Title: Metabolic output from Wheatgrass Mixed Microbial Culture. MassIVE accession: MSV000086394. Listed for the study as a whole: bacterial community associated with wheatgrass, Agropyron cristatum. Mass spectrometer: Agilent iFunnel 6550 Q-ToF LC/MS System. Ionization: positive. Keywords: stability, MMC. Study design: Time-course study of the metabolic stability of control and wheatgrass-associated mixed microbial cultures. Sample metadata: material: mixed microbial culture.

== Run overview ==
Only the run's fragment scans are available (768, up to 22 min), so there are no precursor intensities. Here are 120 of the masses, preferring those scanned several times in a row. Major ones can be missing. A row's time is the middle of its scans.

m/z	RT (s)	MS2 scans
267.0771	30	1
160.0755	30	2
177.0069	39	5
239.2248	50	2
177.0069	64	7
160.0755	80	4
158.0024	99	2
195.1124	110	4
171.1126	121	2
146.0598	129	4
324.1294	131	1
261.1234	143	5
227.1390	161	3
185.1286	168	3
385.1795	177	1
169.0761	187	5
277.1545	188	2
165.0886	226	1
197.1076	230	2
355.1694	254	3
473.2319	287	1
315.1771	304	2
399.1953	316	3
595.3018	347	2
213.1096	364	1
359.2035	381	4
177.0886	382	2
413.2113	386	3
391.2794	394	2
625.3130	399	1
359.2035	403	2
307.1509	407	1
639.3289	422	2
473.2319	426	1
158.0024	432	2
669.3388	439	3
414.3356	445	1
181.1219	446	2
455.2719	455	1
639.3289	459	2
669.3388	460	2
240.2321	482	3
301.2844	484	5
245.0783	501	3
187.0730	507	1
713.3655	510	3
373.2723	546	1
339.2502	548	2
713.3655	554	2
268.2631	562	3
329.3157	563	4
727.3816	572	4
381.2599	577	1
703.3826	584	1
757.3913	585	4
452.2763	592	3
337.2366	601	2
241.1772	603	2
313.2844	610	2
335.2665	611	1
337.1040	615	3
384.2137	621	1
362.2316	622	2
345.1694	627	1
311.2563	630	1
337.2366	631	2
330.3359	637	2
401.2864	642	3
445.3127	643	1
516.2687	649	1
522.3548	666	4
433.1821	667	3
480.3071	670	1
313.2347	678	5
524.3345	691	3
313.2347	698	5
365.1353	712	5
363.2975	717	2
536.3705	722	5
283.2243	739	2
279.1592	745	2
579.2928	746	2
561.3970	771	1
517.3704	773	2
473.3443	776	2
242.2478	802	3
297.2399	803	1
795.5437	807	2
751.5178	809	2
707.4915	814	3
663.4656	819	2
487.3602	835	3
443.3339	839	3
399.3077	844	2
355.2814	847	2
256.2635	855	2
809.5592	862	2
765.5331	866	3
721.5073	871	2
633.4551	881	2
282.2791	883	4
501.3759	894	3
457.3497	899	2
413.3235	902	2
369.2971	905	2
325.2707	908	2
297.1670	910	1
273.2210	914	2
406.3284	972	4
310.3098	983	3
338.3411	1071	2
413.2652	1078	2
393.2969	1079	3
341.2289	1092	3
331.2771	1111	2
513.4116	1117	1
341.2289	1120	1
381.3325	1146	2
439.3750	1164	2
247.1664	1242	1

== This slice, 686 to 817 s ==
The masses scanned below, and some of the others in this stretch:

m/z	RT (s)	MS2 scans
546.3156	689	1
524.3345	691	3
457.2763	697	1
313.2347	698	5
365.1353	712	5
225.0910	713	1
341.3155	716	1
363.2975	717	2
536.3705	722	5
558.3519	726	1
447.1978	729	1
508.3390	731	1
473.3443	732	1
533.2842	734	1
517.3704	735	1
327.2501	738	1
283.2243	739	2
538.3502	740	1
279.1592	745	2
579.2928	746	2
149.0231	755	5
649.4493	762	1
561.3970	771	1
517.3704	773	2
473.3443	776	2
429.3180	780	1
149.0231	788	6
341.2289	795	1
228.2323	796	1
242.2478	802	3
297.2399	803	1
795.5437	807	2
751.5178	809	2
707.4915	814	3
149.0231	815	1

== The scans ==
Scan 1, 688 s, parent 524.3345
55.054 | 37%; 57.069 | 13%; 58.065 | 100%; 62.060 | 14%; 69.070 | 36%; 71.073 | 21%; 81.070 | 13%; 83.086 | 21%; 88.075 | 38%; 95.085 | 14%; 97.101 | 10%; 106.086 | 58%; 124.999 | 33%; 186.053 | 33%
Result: The ion is C25H51NO8P+. (p = 0.98).
Peak formulas, by exact mass:
  m/z 55.054 C4H7+
  m/z 57.069 C4H9+
  m/z 58.065 C3H8N+
  m/z 62.060 C2H8NO+
  m/z 69.070 C5H9+
  m/z 81.070 C6H9+
  m/z 83.086 C6H11+
  m/z 88.075 C4H10NO+
  m/z 95.085 C7H11+
  m/z 97.101 C7H13+
  m/z 106.086 C4H12NO2+
  m/z 124.999 C2H6O4P+
  m/z 186.053 C4H13NO5P+

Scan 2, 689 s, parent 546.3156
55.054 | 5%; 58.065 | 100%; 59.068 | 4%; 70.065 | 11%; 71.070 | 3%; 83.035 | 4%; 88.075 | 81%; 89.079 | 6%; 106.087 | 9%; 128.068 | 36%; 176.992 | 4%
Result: Likely formula C25H50NO8P ([M+Na]+, ion C25H50NNaO8P+). (p = 0.86). Likely class: Glycerophospholipids. Another ion of the same compound would help confirm this.
Peak formulas, by exact mass:
  m/z 55.054 C4H7+
  m/z 58.065 C3H8N+
  m/z 70.065 C4H8N+
  m/z 88.075 C4H10NO+
  m/z 106.087 C4H12NO2+
  m/z 128.068 C4H11NNaO2+

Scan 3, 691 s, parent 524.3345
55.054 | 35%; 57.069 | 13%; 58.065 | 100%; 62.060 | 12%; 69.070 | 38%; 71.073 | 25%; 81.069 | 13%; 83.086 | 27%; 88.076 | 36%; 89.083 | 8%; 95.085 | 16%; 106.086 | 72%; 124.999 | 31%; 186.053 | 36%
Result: Comes out with scan 2, and the two masses fit one molecule, C25H50NO8P, as [M+Na]+ there and [M+H]+ here. The ion is then C25H51NO8P+.
Peak formulas, by exact mass:
  m/z 55.054 C4H7+
  m/z 57.069 C4H9+
  m/z 58.065 C3H8N+
  m/z 62.060 C2H8NO+
  m/z 69.070 C5H9+
  m/z 81.069 C6H9+
  m/z 83.086 C6H11+
  m/z 88.076 C4H10NO+
  m/z 95.085 C7H11+
  m/z 106.086 C4H12NO2+
  m/z 124.999 C2H6O4P+
  m/z 186.053 C4H13NO5P+

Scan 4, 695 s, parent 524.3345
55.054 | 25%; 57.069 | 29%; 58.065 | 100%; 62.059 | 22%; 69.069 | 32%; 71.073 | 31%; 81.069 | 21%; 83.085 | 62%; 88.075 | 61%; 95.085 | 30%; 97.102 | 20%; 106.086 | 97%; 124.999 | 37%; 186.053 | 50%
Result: Appears at about the same time as scan 2, and the two masses fit one molecule, C25H50NO8P, as [M+Na]+ there and [M+H]+ here. That would make the ion C25H51NO8P+.
Chance of each structure for C25H50NO8P [M+H]+:
  CCCCCCCCC=CCCCCCCCC(=O)OCC(O)COP(=O)(O)OCC[N+](C)(C)[O-] (in silico) (0.17)
  other (0.83)
Peak formulas, by exact mass:
  m/z 55.054 C4H7+
  m/z 57.069 C4H9+
  m/z 58.065 C3H8N+
  m/z 62.059 C2H8NO+
  m/z 69.069 C5H9+
  m/z 81.069 C6H9+
  m/z 83.085 C6H11+
  m/z 88.075 C4H10NO+
  m/z 95.085 C7H11+
  m/z 97.102 C7H13+
  m/z 106.086 C4H12NO2+
  m/z 124.999 C2H6O4P+
  m/z 186.053 C4H13NO5P+

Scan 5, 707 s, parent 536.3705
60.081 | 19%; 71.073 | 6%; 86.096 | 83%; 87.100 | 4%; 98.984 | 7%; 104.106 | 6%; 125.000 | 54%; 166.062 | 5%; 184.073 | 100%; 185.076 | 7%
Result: lysophosphatidylcholine; LPC 19:1; C27H54NO7P; [M+H]+. The chain is known only by its carbons and double bonds.
Peak formulas, by exact mass:
  m/z 60.081 C3H10N+
  m/z 86.096 C5H12N+
  m/z 98.984 H4O4P+
  m/z 104.106 C5H14NO+
  m/z 125.000 C2H6O4P+
  m/z 166.062 C5H13NO3P+
  m/z 184.073 C5H15NO4P+

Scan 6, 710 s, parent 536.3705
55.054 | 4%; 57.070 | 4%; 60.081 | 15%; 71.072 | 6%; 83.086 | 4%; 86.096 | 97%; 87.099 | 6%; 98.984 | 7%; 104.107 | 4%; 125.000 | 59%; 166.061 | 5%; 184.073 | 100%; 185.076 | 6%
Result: lysophosphatidylcholine; LPC 19:1; C27H54NO7P; [M+H]+. The chain is known only by its carbons and double bonds.
Peak formulas, by exact mass:
  m/z 55.054 C4H7+
  m/z 57.070 C4H9+
  m/z 60.081 C3H10N+
  m/z 83.086 C6H11+
  m/z 86.096 C5H12N+
  m/z 98.984 H4O4P+
  m/z 104.107 C5H14NO+
  m/z 125.000 C2H6O4P+
  m/z 184.073 C5H15NO4P+

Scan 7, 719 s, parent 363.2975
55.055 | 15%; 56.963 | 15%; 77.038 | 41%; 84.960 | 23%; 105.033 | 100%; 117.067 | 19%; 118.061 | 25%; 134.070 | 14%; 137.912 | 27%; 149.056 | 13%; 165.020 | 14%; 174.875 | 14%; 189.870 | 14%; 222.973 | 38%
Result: The ion is C20H40N2NaO2+. Another ion of the same compound would help confirm this. Much of the strong signal is not assigned to this ion.

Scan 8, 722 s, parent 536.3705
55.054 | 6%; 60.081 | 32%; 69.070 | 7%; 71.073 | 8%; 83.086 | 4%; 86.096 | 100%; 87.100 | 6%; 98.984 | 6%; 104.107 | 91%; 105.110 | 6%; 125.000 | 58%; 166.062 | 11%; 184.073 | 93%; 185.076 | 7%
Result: LPC 19:1, C27H54NO7P, [M+H]+; lysophosphatidylcholine by its class-specific fragments. The chain is known only by its carbons and double bonds.
Peak formulas, by exact mass:
  m/z 55.054 C4H7+
  m/z 60.081 C3H10N+
  m/z 69.070 C5H9+
  m/z 83.086 C6H11+
  m/z 86.096 C5H12N+
  m/z 98.984 H4O4P+
  m/z 104.107 C5H14NO+
  m/z 125.000 C2H6O4P+
  m/z 166.062 C5H13NO3P+
  m/z 184.073 C5H15NO4P+

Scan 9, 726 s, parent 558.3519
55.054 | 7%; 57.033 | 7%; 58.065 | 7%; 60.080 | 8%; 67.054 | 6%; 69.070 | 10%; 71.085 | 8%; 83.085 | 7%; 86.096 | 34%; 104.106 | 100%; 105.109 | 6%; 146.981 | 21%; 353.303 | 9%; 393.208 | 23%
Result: This mass peaks at the same time as that of scan 5, and the two masses fit one molecule, C27H54NO7P, as [M+H]+ there and [M+Na]+ here. A weak lead: LPC 19:1, C27H54NO7P, [M+Na]+. (p = 0.69).
Peak formulas, by exact mass:
  m/z 55.054 C4H7+
  m/z 57.033 C3H5O+
  m/z 58.065 C3H8N+
  m/z 60.080 C3H10N+
  m/z 67.054 C5H7+
  m/z 69.070 C5H9+
  m/z 71.085 C5H11+
  m/z 83.085 C6H11+
  m/z 86.096 C5H12N+
  m/z 104.106 C5H14NO+
  m/z 146.981 C2H5NaO4P+

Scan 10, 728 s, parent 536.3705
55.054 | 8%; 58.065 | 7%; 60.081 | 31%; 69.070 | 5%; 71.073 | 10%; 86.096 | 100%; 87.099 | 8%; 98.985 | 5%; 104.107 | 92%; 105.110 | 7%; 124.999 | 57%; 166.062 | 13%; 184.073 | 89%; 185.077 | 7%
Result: LPC 19:1, C27H54NO7P, [M+H]+; lysophosphatidylcholine by its class-specific fragments. The chain is known only by its carbons and double bonds.
Peak formulas, by exact mass:
  m/z 55.054 C4H7+
  m/z 58.065 C3H8N+
  m/z 60.081 C3H10N+
  m/z 69.070 C5H9+
  m/z 86.096 C5H12N+
  m/z 98.985 H4O4P+
  m/z 104.107 C5H14NO+
  m/z 124.999 C2H6O4P+
  m/z 166.062 C5H13NO3P+
  m/z 184.073 C5H15NO4P+

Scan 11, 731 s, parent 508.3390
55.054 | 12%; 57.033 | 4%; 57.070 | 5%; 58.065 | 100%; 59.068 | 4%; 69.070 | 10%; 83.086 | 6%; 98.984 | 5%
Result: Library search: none. Ranked ion formulas (unconfirmed): C25H51NO7P+ 0.81. If right, neutral C25H50NO7P, [M+H]+. Under C25H51NO7P+: assigned ions: 98.984 H4O4P+, 83.086 C6H11+, 69.070 C5H9+, 58.065 C3H8N+, 57.070 C4H9+, 55.054 C4H7+.

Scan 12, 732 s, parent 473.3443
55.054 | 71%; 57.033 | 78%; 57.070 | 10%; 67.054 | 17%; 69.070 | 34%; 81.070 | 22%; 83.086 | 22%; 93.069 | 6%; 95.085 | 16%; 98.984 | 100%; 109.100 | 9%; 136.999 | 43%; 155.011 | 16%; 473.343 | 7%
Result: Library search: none. Ranked ion formulas (unconfirmed): C24H50NaO7+ 0.24. Low-mass fragments fit 95.085 C7H11+, 83.086 C6H11+, 81.070 C6H9+, 69.070 C5H9+, 67.054 C5H7+, 57.070 C4H9+, 57.033 C3H5O+, 55.054 C4H7+.

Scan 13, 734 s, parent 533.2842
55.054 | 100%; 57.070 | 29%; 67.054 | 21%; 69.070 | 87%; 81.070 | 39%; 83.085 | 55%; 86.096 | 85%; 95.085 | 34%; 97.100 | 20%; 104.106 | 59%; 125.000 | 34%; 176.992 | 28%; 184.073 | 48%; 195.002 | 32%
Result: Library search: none. Formula: undetermined. Low-mass fragments fit 104.106 C5H14NO+, 95.085 C7H11+, 86.096 C5H12N+, 83.085 C6H11+, 81.070 C6H9+, 69.070 C5H9+, 67.054 C5H7+, 57.070 C4H9+, 55.054 C4H7+. Possible markers: 104.106 (choline).

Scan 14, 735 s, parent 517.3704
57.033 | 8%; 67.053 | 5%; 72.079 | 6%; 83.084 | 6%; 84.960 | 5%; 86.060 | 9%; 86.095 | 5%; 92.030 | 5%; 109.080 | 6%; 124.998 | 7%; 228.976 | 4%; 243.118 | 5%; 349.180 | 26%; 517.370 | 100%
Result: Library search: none. Formula: undetermined. Low-mass fragments fit 86.060 C4H8NO+, 67.053 C5H7+, 57.033 C3H5O+.

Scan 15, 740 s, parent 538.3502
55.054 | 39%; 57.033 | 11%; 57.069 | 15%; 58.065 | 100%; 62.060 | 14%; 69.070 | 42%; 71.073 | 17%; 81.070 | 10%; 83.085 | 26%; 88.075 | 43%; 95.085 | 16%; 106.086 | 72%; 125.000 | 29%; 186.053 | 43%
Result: Best ion formula, uncertain: C26H53NO8P+. (p = 0.70). Likely class: Glycerophospholipids.
Peak formulas, by exact mass:
  m/z 55.054 C4H7+
  m/z 57.033 C3H5O+
  m/z 57.069 C4H9+
  m/z 58.065 C3H8N+
  m/z 62.060 C2H8NO+
  m/z 69.070 C5H9+
  m/z 81.070 C6H9+
  m/z 83.085 C6H11+
  m/z 88.075 C4H10NO+
  m/z 95.085 C7H11+
  m/z 106.086 C4H12NO2+
  m/z 125.000 C2H6O4P+
  m/z 186.053 C4H13NO5P+

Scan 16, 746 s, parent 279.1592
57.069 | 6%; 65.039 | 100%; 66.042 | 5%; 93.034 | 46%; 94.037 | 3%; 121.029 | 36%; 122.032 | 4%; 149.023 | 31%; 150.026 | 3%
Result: Likely formula C16H22O4 ([M+H]+, ion C16H23O4+). (p = 0.99).
Peak formulas, by exact mass:
  m/z 57.069 C4H9+
  m/z 65.039 C5H5+
  m/z 93.034 C6H5O+
  m/z 149.023 C8H5O3+

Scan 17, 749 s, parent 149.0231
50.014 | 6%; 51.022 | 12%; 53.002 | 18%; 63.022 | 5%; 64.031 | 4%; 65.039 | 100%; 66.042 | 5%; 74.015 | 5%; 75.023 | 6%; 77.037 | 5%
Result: The ion is C8H5O3+. (p = 1.00).
Peak formulas, by exact mass:
  m/z 51.022 C4H3+ (C4H2O3 lost)
  m/z 53.002 C3HO+ (C5H4O2 lost)
  m/z 65.039 C5H5+ (C3O3 lost)
  m/z 77.037 C6H5+ (C2O3 lost)

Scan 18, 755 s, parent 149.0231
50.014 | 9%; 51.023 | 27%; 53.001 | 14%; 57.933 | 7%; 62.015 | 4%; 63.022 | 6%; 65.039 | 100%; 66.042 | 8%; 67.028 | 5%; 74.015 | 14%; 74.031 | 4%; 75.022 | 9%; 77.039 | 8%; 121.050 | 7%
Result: The ion is C8H5O3+. (p = 1.00).
Peak formulas, by exact mass:
  m/z 51.023 C4H3+ (C4H2O3 lost)
  m/z 53.001 C3HO+ (C5H4O2 lost)
  m/z 63.022 C5H3+ (C3H2O3 lost)
  m/z 65.039 C5H5+ (C3O3 lost)
  m/z 77.039 C6H5+ (C2O3 lost)

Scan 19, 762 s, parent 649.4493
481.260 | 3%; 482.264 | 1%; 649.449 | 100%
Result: Best ion formula, uncertain: C32H66NaO11+. (p = 0.51). Likely class: Organooxygen compounds.
Chance of each structure for C32H66O11 [M+Na]+:
  CCCCCCCCCCCCOCCOCCOCCOCCOCCOCCOCCOCCOCCOCCO (0.39)
  other (0.61)
Peak formulas, by exact mass:
  m/z 481.260 C20H42NaO11+
  m/z 649.449 C32H66NaO11+ (precursor)

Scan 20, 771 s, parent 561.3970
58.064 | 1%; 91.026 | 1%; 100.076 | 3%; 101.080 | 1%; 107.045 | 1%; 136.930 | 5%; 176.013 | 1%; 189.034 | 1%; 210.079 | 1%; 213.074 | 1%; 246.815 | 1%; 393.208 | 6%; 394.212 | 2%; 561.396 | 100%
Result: Best ion formula, uncertain: C28H58NaO9+. This scan alone may not settle the call.

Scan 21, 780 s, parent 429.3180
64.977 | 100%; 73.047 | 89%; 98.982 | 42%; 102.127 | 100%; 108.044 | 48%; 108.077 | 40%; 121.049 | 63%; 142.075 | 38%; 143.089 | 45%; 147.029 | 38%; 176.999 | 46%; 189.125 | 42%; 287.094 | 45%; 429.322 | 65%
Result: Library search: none. Formula: undetermined. Low-mass fragments fit 108.044 C6H6NO+, 102.127 C6H16N+.

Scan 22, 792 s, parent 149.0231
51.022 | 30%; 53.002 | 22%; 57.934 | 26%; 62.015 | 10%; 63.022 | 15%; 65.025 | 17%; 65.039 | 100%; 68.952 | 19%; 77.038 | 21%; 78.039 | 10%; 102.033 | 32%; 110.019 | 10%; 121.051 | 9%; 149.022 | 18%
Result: The ion is C8H5O3+. (p = 0.98).
Peak formulas, by exact mass:
  m/z 51.022 C4H3+ (C4H2O3 lost)
  m/z 53.002 C3HO+ (C5H4O2 lost)
  m/z 65.039 C5H5+ (C3O3 lost)
  m/z 77.038 C6H5+ (C2O3 lost)
  m/z 149.022 C8H5O3+ (precursor)

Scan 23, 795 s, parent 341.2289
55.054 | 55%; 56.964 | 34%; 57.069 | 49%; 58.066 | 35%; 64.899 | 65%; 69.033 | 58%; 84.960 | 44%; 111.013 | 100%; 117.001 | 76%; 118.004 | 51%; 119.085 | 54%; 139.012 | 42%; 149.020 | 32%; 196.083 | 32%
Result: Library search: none. Formula: undetermined. Low-mass fragments fit 119.085 C9H11+, 58.066 C3H8N+, 57.069 C4H9+, 55.054 C4H7+.

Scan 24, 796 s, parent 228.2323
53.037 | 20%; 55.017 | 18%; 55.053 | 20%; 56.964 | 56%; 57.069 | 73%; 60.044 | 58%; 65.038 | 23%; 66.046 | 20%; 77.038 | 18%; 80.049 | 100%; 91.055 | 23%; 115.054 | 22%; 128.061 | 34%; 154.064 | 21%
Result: The ion is C14H30NO+. This scan alone may not settle the call.

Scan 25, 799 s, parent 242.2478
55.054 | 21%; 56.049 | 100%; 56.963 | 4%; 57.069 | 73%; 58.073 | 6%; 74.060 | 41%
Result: Likely formula C15H31NO ([M+H]+, ion C15H32NO+). (p = 0.86).
Peak formulas, by exact mass:
  m/z 55.054 C4H7+
  m/z 56.049 C3H6N+
  m/z 57.069 C4H9+
  m/z 74.060 C3H8NO+

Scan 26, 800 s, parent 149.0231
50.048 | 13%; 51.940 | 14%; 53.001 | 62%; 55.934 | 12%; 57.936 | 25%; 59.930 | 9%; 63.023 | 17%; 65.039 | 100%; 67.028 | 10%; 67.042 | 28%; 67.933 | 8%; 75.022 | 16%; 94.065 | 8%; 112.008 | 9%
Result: The ion is C8H5O3+. (p = 0.94).
Peak formulas, by exact mass:
  m/z 53.001 C3HO+ (C5H4O2 lost)
  m/z 63.023 C5H3+ (C3H2O3 lost)
  m/z 65.039 C5H5+ (C3O3 lost)

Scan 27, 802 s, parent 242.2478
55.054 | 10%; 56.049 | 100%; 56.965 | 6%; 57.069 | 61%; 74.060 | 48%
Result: Likely formula C15H31NO ([M+H]+, ion C15H32NO+). (p = 0.86).
Peak formulas, by exact mass:
  m/z 55.054 C4H7+
  m/z 56.049 C3H6N+
  m/z 57.069 C4H9+
  m/z 74.060 C3H8NO+

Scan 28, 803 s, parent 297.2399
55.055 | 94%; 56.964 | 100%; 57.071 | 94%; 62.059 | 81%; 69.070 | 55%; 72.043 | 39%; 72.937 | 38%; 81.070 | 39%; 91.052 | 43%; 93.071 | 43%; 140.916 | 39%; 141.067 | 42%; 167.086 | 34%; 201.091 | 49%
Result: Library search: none. Formula: undetermined. Low-mass fragments fit 81.070 C6H9+, 69.070 C5H9+, 57.071 C4H9+.

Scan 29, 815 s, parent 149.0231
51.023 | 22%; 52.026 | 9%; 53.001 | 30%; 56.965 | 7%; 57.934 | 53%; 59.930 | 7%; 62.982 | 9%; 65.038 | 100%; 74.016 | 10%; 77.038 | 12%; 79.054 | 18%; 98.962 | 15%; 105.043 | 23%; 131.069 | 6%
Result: The ion is C8H5O3+. This scan alone may not settle the call. (p = 0.97).
Peak formulas, by exact mass:
  m/z 51.023 C4H3+ (C4H2O3 lost)
  m/z 53.001 C3HO+ (C5H4O2 lost)
  m/z 65.038 C5H5+ (C3O3 lost)
  m/z 77.038 C6H5+ (C2O3 lost)

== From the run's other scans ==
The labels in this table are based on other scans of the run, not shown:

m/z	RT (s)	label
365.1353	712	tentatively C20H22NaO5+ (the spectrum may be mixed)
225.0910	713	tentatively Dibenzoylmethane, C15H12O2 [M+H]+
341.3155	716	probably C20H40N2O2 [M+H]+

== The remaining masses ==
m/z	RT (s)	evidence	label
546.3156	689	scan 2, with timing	probably [M+Na]+ of the molecule that gives 524.3345 (C25H50NO8P)
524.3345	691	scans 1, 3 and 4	probably C25H50NO8P [M+H]+
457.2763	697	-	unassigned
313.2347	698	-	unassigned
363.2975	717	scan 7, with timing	probably [M+Na]+ of the molecule that gives 341.3155 (C20H40N2O2)
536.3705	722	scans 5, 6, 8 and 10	LPC 19:1, C27H54NO7P [M+H]+
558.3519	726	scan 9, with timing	probably [M+Na]+ of the molecule that gives 536.3705 (LPC 19:1)
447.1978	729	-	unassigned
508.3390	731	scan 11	unassigned
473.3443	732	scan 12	unassigned
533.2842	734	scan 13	unassigned
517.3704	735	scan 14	unassigned
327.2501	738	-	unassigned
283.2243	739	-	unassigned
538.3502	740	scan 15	tentatively C26H53NO8P+
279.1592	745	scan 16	probably C16H22O4 [M+H]+
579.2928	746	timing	probably [2M+Na]+ of the molecule that gives 279.1592 (C16H22O4)
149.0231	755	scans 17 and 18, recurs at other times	C8H5O3+ (perhaps background, or a peak's tail)
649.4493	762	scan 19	tentatively C32H66NaO11+
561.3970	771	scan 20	tentatively C28H58NaO9+
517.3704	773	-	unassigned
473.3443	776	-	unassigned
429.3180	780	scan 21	unassigned
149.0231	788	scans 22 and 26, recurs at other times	C8H5O3+ (perhaps background, or a peak's tail)
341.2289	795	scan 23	unassigned
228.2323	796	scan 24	probably C14H30NO+
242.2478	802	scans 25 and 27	probably C15H31NO [M+H]+
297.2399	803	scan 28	unassigned
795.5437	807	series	probably a PEG-type polymer or detergent, one of a series with steps of C2H4O
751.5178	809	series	probably a PEG-type polymer or detergent, one of a series with steps of C2H4O
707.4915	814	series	probably a PEG-type polymer or detergent, one of a series with steps of C2H4O
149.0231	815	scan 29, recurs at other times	probably C8H5O3+ (perhaps background, or a peak's tail)

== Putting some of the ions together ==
- At 691 s, 2 masses probably come from one molecule, C25H50NO8P: 524.3345 [M+H]+ and 546.3156 [M+Na]+.
- At 716 s, 2 masses probably come from one molecule, C20H40N2O2: 341.3155 [M+H]+ and 363.2975 [M+Na]+.
- At 722 s, 2 masses probably come from one molecule, LPC 19:1 (C27H54NO7P): 536.3705 [M+H]+ and 558.3519 [M+Na]+.
- At 745 s, 2 masses probably come from one molecule, C16H22O4: 279.1592 [M+H]+ and 579.2928 [2M+Na]+.